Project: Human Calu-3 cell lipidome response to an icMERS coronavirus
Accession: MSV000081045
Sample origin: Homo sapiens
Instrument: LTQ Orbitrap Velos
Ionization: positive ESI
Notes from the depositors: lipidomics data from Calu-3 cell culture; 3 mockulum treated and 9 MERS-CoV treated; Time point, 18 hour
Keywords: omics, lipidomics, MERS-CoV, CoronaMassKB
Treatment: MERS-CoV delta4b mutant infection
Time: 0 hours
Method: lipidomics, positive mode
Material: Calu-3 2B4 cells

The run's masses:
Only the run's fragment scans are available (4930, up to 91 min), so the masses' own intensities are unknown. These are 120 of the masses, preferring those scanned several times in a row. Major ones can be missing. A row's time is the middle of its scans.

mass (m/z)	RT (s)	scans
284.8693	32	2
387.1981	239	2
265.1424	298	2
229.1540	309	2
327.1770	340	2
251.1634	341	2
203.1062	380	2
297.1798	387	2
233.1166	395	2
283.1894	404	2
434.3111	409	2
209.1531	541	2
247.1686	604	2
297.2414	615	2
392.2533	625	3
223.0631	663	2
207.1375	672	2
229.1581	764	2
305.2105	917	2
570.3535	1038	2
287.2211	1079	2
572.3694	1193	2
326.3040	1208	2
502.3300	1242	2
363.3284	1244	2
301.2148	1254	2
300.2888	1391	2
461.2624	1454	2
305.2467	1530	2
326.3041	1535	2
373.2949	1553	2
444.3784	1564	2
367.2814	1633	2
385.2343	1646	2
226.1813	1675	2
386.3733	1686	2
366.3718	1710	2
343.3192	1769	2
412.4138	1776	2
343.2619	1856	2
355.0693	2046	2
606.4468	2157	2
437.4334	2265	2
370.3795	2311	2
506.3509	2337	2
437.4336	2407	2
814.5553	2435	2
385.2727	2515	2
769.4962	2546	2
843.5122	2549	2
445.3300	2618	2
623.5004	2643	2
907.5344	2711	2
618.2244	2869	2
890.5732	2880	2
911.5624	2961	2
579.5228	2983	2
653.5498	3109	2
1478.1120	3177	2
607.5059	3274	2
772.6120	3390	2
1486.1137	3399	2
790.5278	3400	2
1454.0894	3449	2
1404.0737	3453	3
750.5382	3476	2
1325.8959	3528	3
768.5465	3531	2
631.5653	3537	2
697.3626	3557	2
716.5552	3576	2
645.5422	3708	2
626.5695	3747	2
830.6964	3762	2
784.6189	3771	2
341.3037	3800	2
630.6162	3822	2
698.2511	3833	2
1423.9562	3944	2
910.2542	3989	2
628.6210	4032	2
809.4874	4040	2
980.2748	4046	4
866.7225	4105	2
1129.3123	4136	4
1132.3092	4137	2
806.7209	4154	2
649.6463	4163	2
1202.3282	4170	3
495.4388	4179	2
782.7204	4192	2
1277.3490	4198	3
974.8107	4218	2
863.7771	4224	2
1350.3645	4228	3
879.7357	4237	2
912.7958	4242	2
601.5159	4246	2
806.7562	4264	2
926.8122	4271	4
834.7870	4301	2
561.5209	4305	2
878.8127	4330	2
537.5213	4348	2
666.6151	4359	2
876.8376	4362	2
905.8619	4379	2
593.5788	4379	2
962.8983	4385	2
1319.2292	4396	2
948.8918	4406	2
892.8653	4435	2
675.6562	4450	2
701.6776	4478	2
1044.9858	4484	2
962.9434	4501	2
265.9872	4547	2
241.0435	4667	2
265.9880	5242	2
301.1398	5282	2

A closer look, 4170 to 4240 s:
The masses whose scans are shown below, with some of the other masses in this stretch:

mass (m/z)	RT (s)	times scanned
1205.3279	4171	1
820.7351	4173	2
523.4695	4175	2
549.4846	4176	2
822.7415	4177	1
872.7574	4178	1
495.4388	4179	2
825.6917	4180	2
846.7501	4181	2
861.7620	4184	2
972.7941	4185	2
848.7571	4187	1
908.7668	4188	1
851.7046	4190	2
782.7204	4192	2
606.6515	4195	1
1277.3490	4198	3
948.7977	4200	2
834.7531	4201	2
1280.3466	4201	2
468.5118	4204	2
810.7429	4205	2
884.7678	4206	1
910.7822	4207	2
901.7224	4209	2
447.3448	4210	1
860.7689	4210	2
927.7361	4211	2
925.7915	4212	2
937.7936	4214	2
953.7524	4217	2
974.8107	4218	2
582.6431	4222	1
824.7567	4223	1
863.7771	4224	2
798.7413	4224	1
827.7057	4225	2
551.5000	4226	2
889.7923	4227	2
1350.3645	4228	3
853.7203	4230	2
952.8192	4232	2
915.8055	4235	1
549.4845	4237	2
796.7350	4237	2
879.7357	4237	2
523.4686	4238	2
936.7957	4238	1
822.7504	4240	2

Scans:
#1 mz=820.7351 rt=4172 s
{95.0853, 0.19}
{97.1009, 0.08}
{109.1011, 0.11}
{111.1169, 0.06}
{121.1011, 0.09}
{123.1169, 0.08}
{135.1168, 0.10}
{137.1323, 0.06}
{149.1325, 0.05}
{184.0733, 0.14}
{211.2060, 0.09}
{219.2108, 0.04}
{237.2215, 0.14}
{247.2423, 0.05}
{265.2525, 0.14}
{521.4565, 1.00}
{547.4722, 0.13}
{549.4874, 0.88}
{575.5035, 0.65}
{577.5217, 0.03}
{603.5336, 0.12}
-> [M+NH4]+ of TG 48:2, C51H94O6 (rule-based lipid annotation).
Peaks:
- 95.0853 = C7H11+
- 97.1009 = C7H13+
- 109.1011 = C8H13+
- 111.1169 = C8H15+
- 121.1011 = C9H13+
- 123.1169 = C9H15+
- 135.1168 = C10H15+
- 137.1323 = C10H17+
- 149.1325 = C11H17+
- 211.2060 = C14H27O+
- 219.2108 = C16H27+
- 237.2215 = C16H29O+
- 247.2423 = C18H31+
- 265.2525 = C18H33O+
- 521.4565 = C33H61O4+
- 547.4722 = C35H63O4+
- 549.4874 = C35H65O4+
- 575.5035 = C37H67O4+
- 603.5336 = C39H71O4+

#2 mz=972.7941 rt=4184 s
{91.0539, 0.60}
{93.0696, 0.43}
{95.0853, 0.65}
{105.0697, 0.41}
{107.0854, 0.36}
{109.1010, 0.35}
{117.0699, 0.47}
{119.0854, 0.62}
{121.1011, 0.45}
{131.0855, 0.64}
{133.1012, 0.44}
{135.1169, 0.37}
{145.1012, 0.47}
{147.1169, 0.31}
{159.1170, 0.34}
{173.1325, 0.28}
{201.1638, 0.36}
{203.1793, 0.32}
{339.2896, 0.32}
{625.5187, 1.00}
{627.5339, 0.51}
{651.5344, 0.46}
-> [M+NH4]+ of TG 60:10, C63H102O6 (rule-based lipid annotation).
Peaks:
- 91.0539 = C7H7+
- 93.0696 = C7H9+
- 95.0853 = C7H11+
- 105.0697 = C8H9+
- 107.0854 = C8H11+
- 109.1010 = C8H13+
- 117.0699 = C9H9+
- 119.0854 = C9H11+
- 121.1011 = C9H13+
- 131.0855 = C10H11+
- 133.1012 = C10H13+
- 135.1169 = C10H15+
- 145.1012 = C11H13+
- 147.1169 = C11H15+
- 159.1170 = C12H15+
- 173.1325 = C13H17+
- 201.1638 = C15H21+
- 203.1793 = C15H23+
- 339.2896 = C21H39O3+
- 625.5187 = C41H69O4+
- 627.5339 = C41H71O4+
- 651.5344 = C43H71O4+

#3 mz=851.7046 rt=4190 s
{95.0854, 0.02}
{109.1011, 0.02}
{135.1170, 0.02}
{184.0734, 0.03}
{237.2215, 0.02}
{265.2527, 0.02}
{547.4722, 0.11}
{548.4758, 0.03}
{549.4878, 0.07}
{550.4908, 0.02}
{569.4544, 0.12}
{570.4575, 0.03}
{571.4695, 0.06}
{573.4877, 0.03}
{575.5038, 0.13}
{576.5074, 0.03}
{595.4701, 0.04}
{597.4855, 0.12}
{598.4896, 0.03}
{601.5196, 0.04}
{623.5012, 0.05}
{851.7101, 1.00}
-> Likely formula C53H96O6 ([M+Na]+, ion C53H96NaO6+).
Peaks:
- 95.0854 = C7H11+
- 109.1011 = C8H13+
- 135.1170 = C10H15+
- 237.2215 = C16H29O+
- 265.2527 = C18H33O+
- 547.4722 = C35H63O4+
- 549.4878 = C35H65O4+
- 575.5038 = C37H67O4+
- 595.4701 = C37H64NaO4+
- 601.5196 = C39H69O4+
- 623.5012 = C39H68NaO4+
- 851.7101 = C53H96NaO6+ precursor

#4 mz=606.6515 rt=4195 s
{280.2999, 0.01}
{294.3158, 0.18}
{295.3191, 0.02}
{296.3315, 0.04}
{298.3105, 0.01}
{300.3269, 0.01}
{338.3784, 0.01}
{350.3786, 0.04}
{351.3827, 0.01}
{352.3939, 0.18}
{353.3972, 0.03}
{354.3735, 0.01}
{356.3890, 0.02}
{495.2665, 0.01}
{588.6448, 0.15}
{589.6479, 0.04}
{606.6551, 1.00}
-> Best ion formula, uncertain: C41H84NO+.
Peaks:
- 294.3158 = C20H40N+
- 296.3315 = C20H42N+
- 298.3105 = C19H40NO+
- 338.3784 = C23H48N+
- 350.3786 = C24H48N+
- 352.3939 = C24H50N+
- 356.3890 = C23H50NO+
- 588.6448 = C41H82N+ loss of H2O
- 606.6551 = C41H84NO+ precursor
Ranked candidates for C41H83NO [M+H]+:
- CCCCCCCCC=CCCCCCCCC[N+](C)([O-])CCCCCCCCCCCCCCCCCCCCCC (in silico): 19%
- other: 81%

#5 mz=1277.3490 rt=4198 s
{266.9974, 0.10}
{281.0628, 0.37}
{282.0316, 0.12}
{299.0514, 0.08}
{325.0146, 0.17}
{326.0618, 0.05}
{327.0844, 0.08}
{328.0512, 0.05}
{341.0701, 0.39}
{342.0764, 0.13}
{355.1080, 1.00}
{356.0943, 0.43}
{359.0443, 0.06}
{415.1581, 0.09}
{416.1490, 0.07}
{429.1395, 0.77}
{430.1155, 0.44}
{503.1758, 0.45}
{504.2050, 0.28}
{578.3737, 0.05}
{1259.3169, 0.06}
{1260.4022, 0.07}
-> Likely siloxane background ion. A better scan would help confirm this.

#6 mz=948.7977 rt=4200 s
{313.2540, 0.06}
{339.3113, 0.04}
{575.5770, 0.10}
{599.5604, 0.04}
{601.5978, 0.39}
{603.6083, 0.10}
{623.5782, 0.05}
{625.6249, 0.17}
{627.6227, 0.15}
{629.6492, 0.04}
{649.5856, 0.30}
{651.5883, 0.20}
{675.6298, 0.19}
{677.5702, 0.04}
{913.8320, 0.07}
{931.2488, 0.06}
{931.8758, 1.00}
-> Best ion formula, uncertain: C61H106NO6+.

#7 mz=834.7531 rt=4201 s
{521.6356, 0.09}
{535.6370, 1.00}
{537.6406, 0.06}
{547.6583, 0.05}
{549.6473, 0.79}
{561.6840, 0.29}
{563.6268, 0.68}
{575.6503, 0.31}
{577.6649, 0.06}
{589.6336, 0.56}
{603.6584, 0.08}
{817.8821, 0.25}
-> Best ion formula, uncertain: C52H100NO6+. A better scan would help confirm this.

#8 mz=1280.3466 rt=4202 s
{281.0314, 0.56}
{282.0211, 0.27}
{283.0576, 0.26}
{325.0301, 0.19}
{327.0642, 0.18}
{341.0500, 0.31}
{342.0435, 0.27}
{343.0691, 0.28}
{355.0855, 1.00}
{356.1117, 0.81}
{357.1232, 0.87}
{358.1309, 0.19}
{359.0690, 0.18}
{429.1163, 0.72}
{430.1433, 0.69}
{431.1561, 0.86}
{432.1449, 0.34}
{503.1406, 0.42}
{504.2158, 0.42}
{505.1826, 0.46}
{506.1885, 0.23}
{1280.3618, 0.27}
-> Likely siloxane background ion. A better scan would help confirm this.

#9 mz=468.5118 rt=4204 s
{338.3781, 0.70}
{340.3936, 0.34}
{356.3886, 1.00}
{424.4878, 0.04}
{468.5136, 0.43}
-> Likely formula C31H66NO ([M]+, ion C31H66NO+).
Peaks:
- 338.3781 = C23H48N+ loss of C8H18O
- 340.3936 = C23H50N+ loss of C8H16O
- 356.3886 = C23H50NO+ loss of C8H16
- 468.5136 = C31H66NO+ precursor

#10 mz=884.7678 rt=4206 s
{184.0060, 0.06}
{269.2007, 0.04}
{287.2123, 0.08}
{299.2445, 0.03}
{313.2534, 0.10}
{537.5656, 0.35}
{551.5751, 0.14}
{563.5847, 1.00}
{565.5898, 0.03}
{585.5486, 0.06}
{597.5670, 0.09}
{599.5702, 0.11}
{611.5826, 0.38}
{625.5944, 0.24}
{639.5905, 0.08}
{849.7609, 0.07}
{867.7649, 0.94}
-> Best ion formula, uncertain: C56H102NO6+. A better scan would help confirm this.
Peaks:
- 313.2534 = C22H33O+
- 551.5751 = C37H75O2+
- 625.5944 = C43H77O2+
- 639.5905 = C40H79O5+
- 867.7649 = C56H101NO5+•

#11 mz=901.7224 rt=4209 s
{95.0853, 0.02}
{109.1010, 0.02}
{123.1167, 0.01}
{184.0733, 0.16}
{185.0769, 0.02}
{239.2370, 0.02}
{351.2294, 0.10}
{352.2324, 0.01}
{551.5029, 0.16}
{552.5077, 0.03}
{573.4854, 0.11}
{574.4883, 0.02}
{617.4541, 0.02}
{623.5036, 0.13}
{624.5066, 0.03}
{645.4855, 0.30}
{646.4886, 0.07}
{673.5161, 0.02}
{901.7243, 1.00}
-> Fragments with one fitting formula: 109.1010 C8H13+, 95.0853 C7H11+.

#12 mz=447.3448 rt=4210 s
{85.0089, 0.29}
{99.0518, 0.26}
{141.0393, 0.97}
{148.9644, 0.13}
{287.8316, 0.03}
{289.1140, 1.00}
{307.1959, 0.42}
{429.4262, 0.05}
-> Best ion formula, uncertain: C28H47O4+. A better scan would help confirm this. Much of the strong signal is not assigned to this ion.

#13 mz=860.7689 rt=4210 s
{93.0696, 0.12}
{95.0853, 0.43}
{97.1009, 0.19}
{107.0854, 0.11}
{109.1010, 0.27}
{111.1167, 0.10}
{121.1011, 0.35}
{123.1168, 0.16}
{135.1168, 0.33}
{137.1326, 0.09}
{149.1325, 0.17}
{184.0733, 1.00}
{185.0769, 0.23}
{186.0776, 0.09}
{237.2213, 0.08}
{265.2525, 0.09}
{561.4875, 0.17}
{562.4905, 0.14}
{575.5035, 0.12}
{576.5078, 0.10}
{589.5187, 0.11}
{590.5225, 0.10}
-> Fragments with one fitting formula: 149.1325 C11H17+, 137.1326 C10H17+, 135.1168 C10H15+, 123.1168 C9H15+, 121.1011 C9H13+, 111.1167 C8H15+, 109.1010 C8H13+, 107.0854 C8H11+, 97.1009 C7H13+, 95.0853 C7H11+, 93.0696 C7H9+.

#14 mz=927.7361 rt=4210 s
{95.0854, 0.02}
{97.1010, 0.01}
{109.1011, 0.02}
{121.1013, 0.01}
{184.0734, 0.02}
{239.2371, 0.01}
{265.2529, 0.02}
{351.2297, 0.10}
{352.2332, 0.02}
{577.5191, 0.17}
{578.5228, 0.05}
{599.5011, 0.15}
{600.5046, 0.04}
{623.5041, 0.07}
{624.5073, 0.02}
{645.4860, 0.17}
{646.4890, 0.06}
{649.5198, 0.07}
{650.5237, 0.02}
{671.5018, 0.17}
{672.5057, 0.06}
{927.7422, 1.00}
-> Best ion formula, uncertain: C59H100NaO6+.
Peaks:
- 95.0854 = C7H11+
- 97.1010 = C7H13+
- 109.1011 = C8H13+
- 121.1013 = C9H13+
- 239.2371 = C16H31O+
- 265.2529 = C18H33O+
- 351.2297 = C22H32NaO2+
- 623.5041 = C41H67O4+
- 649.5198 = C43H69O4+
- 671.5018 = C43H68NaO4+
- 927.7422 = C59H100NaO6+ precursor

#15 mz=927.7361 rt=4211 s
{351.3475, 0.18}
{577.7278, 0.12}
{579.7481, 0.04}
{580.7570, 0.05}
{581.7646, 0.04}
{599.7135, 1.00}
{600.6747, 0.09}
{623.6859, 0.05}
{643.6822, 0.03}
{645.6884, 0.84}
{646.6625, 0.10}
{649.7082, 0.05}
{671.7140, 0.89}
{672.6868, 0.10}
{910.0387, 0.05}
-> Composition C59H100NaO6+; not identified further. A better scan would help confirm this.

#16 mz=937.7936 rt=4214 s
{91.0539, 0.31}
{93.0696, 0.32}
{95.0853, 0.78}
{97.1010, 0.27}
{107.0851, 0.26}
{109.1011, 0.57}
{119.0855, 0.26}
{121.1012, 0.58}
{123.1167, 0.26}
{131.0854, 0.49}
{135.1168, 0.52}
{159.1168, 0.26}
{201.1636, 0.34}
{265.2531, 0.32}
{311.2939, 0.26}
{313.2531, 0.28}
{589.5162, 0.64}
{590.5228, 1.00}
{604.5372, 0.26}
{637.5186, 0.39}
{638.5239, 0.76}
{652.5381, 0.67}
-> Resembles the [M+NH4]+ spectrum of TG 57:7 (m/z 936.8015); the precursor differs by +N -CH. Ion C59H105N2O6+, neutral C59H101NO6. The link is tentative.
Peaks:
- 91.0539 = C7H7+
- 93.0696 = C7H9+
- 95.0853 = C7H11+
- 97.1010 = C7H13+
- 107.0851 = C8H11+
- 109.1011 = C8H13+
- 119.0855 = C9H11+
- 121.1012 = C9H13+
- 123.1167 = C9H15+
- 131.0854 = C10H11+
- 135.1168 = C10H15+
- 159.1168 = C12H15+
- 201.1636 = C15H21+
- 265.2531 = C18H33O+
- 313.2531 = C22H33O+
- 637.5186 = C42H69O4+

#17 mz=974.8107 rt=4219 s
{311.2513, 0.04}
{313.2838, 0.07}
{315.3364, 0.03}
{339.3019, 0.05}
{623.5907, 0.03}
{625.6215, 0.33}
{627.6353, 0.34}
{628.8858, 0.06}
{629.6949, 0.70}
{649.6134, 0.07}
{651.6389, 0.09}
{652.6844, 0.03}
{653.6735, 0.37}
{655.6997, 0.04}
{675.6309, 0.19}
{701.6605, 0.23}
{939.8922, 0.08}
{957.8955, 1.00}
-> Best ion formula, uncertain: C63H108NO6+. A better scan would help confirm this.

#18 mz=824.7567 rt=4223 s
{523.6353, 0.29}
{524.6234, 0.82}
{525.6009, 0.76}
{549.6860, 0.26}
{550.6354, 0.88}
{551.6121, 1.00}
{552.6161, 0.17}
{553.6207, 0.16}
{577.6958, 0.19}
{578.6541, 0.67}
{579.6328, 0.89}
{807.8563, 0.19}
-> Best ion formula, uncertain: C51H100NO6+. What was isolated is the M+2 isotope of that ion.

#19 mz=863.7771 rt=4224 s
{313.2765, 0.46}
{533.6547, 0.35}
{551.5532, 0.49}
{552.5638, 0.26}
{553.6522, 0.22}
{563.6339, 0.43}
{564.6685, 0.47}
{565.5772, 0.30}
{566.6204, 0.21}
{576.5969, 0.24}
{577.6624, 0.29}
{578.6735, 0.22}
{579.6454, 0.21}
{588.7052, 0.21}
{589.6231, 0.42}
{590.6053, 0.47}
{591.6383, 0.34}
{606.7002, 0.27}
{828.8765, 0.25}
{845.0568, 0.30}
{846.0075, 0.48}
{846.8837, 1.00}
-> Best ion formula, uncertain: C53H103N2O6+. Another ion of the same compound would help confirm this.

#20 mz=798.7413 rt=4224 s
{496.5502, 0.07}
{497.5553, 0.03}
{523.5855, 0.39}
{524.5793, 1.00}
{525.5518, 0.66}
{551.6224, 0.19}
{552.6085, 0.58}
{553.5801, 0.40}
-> Best ion formula, uncertain: C49H98NO6+. What was isolated is the M+2 isotope of that ion.

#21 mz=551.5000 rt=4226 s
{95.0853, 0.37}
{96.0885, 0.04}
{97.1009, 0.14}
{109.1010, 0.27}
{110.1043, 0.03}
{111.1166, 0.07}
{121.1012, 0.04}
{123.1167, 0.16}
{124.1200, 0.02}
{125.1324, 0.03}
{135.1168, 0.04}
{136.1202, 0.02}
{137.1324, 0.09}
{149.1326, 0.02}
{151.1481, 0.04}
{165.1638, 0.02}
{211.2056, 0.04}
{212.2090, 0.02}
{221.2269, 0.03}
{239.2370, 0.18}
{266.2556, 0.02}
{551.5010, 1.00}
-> Best ion formula, uncertain: C35H67O4+. A better scan would help confirm this.
Peaks:
- 95.0853 = C7H11+
- 97.1009 = C7H13+
- 109.1010 = C8H13+
- 111.1166 = C8H15+
- 121.1012 = C9H13+
- 123.1167 = C9H15+
- 125.1324 = C9H17+
- 135.1168 = C10H15+
- 137.1324 = C10H17+
- 149.1326 = C11H17+
- 151.1481 = C11H19+
- 165.1638 = C12H21+
- 211.2056 = C14H27O+
- 221.2269 = C16H29+
- 239.2370 = C16H31O+
- 551.5010 = C35H67O4+ precursor

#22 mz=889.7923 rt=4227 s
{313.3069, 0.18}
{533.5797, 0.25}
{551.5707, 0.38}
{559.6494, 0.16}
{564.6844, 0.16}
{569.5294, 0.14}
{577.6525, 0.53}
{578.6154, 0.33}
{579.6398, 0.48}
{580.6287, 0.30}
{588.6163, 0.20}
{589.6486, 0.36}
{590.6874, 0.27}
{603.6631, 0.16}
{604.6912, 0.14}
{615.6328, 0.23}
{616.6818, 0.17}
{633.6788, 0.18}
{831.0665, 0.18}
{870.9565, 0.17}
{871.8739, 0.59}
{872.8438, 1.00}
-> Best ion formula, uncertain: C55H105N2O6+. Another ion of the same compound would help confirm this.

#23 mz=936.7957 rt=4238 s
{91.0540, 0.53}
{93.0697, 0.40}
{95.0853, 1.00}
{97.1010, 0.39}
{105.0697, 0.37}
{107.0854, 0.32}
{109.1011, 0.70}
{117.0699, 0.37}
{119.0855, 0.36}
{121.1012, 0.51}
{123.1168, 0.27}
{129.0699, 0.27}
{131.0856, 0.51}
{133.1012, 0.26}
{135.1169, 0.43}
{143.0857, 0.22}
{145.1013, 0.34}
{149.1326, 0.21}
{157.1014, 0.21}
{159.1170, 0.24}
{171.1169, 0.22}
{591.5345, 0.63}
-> Likely formula C60H102O6 ([M+NH4]+, ion C60H106NO6+).
Peaks:
- 91.0540 = C7H7+
- 93.0697 = C7H9+
- 95.0853 = C7H11+
- 97.1010 = C7H13+
- 105.0697 = C8H9+
- 107.0854 = C8H11+
- 109.1011 = C8H13+
- 117.0699 = C9H9+
- 119.0855 = C9H11+
- 121.1012 = C9H13+
- 123.1168 = C9H15+
- 129.0699 = C10H9+
- 131.0856 = C10H11+
- 133.1012 = C10H13+
- 135.1169 = C10H15+
- 143.0857 = C11H11+
- 145.1013 = C11H13+
- 149.1326 = C11H17+
- 157.1014 = C12H13+
- 159.1170 = C12H15+
- 171.1169 = C13H15+
- 591.5345 = C38H71O4+

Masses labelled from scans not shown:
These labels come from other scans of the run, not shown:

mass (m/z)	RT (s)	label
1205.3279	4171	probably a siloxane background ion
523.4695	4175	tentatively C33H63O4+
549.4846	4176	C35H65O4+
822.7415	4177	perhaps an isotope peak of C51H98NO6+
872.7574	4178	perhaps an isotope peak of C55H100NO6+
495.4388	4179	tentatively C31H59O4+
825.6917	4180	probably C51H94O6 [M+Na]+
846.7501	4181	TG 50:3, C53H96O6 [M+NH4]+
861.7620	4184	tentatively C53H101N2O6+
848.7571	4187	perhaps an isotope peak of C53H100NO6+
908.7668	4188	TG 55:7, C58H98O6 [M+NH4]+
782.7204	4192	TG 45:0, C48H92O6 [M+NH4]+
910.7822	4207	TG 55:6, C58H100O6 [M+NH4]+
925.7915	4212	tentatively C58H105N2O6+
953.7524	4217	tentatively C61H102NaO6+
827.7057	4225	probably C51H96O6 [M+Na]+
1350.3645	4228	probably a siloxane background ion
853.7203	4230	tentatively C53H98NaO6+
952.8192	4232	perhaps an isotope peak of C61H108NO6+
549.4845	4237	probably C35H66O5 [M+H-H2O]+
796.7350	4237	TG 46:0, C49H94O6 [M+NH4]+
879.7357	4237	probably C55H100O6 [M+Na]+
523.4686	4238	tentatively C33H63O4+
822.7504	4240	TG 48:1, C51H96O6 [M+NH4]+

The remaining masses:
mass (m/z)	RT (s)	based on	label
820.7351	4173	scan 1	TG 48:2, C51H94O6 [M+NH4]+
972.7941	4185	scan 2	TG 60:10, C63H102O6 [M+NH4]+
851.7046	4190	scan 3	probably C53H96O6 [M+Na]+
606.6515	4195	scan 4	tentatively C41H84NO+
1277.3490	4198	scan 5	probably a siloxane background ion
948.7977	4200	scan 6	tentatively C61H106NO6+
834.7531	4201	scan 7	tentatively C52H100NO6+
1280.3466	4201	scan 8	probably a siloxane background ion
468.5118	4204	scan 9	probably C31H66NO [M]+
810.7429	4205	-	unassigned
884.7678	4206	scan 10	tentatively C56H102NO6+
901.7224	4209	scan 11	unassigned
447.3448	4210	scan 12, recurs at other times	tentatively C28H47O4+ (the spectrum may be mixed) (perhaps background, or a peak's tail)
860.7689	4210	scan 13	unassigned
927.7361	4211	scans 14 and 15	tentatively C59H100NaO6+
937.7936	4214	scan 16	probably C59H101NO6 [M+NH4]+
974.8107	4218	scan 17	tentatively C63H108NO6+
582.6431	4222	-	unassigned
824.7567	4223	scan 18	perhaps an isotope peak of C51H100NO6+
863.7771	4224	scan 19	tentatively C53H103N2O6+
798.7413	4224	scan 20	perhaps an isotope peak of C49H98NO6+
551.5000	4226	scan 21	tentatively C35H67O4+
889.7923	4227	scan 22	tentatively C55H105N2O6+
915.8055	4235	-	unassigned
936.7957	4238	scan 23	probably C60H102O6 [M+NH4]+